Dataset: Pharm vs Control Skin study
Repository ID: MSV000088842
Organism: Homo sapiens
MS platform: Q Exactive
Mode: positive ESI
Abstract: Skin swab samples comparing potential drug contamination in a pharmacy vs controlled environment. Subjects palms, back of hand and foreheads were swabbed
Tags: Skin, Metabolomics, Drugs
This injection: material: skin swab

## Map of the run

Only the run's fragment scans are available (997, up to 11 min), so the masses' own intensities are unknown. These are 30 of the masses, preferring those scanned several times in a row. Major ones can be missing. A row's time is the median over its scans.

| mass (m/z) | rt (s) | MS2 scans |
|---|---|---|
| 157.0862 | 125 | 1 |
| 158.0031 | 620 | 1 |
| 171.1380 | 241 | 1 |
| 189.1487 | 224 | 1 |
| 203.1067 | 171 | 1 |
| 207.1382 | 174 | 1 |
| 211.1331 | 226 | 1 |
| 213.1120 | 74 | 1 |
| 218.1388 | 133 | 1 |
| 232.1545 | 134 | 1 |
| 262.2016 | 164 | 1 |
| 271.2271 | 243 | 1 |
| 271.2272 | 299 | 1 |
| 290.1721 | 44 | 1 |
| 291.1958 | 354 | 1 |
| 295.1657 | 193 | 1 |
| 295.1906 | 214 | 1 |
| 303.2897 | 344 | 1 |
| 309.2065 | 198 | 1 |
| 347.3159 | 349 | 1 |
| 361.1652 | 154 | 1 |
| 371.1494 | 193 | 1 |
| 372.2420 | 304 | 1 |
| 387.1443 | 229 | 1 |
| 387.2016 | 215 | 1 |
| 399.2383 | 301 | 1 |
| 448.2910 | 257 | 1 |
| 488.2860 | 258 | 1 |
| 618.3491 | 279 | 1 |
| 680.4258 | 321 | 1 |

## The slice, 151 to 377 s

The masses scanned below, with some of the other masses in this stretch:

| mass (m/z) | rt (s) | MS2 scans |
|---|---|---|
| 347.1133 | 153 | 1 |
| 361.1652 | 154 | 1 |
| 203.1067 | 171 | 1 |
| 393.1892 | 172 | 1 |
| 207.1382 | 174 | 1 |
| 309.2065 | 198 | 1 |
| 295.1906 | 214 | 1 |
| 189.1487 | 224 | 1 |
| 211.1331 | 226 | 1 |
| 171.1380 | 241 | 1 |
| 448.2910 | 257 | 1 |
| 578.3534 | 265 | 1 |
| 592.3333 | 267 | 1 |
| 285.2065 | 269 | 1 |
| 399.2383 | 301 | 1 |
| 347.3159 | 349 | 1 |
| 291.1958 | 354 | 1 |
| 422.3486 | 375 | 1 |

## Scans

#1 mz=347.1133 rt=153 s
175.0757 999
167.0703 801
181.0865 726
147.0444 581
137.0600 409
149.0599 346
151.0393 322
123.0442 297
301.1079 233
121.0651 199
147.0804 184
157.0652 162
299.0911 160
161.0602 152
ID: The ion is C18H19O7+. A better scan would help confirm this. (p = 0.94).
Annotated peaks:
121.0651: C8H9O+
123.0442: C7H7O2+
137.0600: C8H9O2+
147.0444: C9H7O2+
147.0804: C10H11O+
149.0599: C9H9O2+
151.0393: C8H7O3+
157.0652: C11H9O+
161.0602: C10H9O2+
167.0703: C9H11O3+
175.0757: C11H11O2+
181.0865: C10H13O3+
299.0911: C17H15O5+
301.1079: C17H17O5+
Possible structures (probability):
guaiacylglycerol-beta-vanillic acid ether, COc1cc(C(O)C(CO)Oc2ccc(C(=O)O)cc2OC)ccc1O as [M+H-H2O]+ (22%)
COc1cc(C2Oc3cc(C=O)cc(OC)c3OC2CO)ccc1O as [M+H]+ (4%)
COc1cc(C2Oc3c(OC)cc(C(=O)O)cc3C2CO)ccc1O as [M+H]+ (4%)
not listed (70%)

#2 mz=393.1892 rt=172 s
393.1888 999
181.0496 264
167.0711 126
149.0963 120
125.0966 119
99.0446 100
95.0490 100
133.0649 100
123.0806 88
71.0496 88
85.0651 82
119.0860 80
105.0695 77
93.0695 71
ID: Best ion formula, uncertain: C19H30NaO7+. Another ion of the same compound would help confirm this. (p = 0.57).
Annotated peaks:
71.0496: C4H7O+
85.0651: C5H9O+
93.0695: C7H9+
95.0490: C6H7O+
99.0446: C5H7O2+
105.0695: C8H9+
119.0860: C9H11+
125.0966: C8H13O+
133.0649: C9H9O+
149.0963: C10H13O+
167.0711: C9H11O3+
181.0496: C9H9O4+
393.1888: C19H30NaO7+ precursor

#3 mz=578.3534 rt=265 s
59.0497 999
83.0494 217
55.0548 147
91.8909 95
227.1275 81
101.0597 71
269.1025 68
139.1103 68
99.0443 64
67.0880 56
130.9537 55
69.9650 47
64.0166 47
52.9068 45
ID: Best ion formula, uncertain: C28H52NO11+.
Annotated peaks:
55.0548: C4H7+
59.0497: C3H7O+
83.0494: C5H7O+
99.0443: C5H7O2+
101.0597: C5H9O2+
227.1275: C12H19O4+
269.1025: C13H17O6+

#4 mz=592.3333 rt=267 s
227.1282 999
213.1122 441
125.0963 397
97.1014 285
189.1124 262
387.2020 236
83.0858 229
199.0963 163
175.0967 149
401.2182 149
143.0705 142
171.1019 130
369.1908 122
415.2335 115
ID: Best ion formula, uncertain: C28H50NO12+.
Annotated peaks:
83.0858: C6H11+
97.1014: C7H13+
125.0963: C8H13O+
143.0705: C7H11O3+
171.1019: C9H15O3+
175.0967: C8H15O4+
189.1124: C9H17O4+
199.0963: C10H15O4+
213.1122: C11H17O4+
227.1282: C12H19O4+
369.1908: C19H29O7+
387.2020: C19H31O8+
401.2182: C20H33O8+
415.2335: C21H35O8+

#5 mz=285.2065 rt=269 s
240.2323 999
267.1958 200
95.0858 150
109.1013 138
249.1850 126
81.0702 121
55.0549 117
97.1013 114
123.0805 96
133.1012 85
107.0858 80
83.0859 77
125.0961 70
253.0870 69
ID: The ion is C16H29O4+.

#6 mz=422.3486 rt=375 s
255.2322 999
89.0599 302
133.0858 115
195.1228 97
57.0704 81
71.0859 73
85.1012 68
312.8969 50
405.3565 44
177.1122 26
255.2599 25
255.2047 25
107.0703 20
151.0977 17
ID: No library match. Ranked ion formulas (unconfirmed): C22H48NO6+ 0.33. Low-mass fragments fit 133.0858 C6H13O3+, 89.0599 C4H9O2+, 85.1012 C6H13+, 71.0859 C5H11+. Possible markers: 89.0599 (polyethylene glycol unit).

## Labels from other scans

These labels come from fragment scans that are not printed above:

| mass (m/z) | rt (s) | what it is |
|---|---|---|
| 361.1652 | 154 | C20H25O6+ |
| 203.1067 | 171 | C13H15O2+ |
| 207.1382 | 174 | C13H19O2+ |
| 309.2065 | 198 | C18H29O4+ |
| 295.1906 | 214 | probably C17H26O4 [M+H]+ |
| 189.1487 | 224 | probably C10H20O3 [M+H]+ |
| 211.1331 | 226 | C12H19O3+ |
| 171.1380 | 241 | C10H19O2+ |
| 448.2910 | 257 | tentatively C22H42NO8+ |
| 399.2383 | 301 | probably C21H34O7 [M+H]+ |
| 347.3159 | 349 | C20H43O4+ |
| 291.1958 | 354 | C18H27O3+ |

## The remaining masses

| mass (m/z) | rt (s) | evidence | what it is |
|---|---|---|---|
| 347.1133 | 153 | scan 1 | probably C18H19O7+ |
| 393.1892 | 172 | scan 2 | tentatively C19H30NaO7+ |
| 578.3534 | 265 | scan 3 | tentatively C28H52NO11+ |
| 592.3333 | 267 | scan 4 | tentatively C28H50NO12+ |
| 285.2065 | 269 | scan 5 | probably C16H29O4+ |
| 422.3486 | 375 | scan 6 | no label |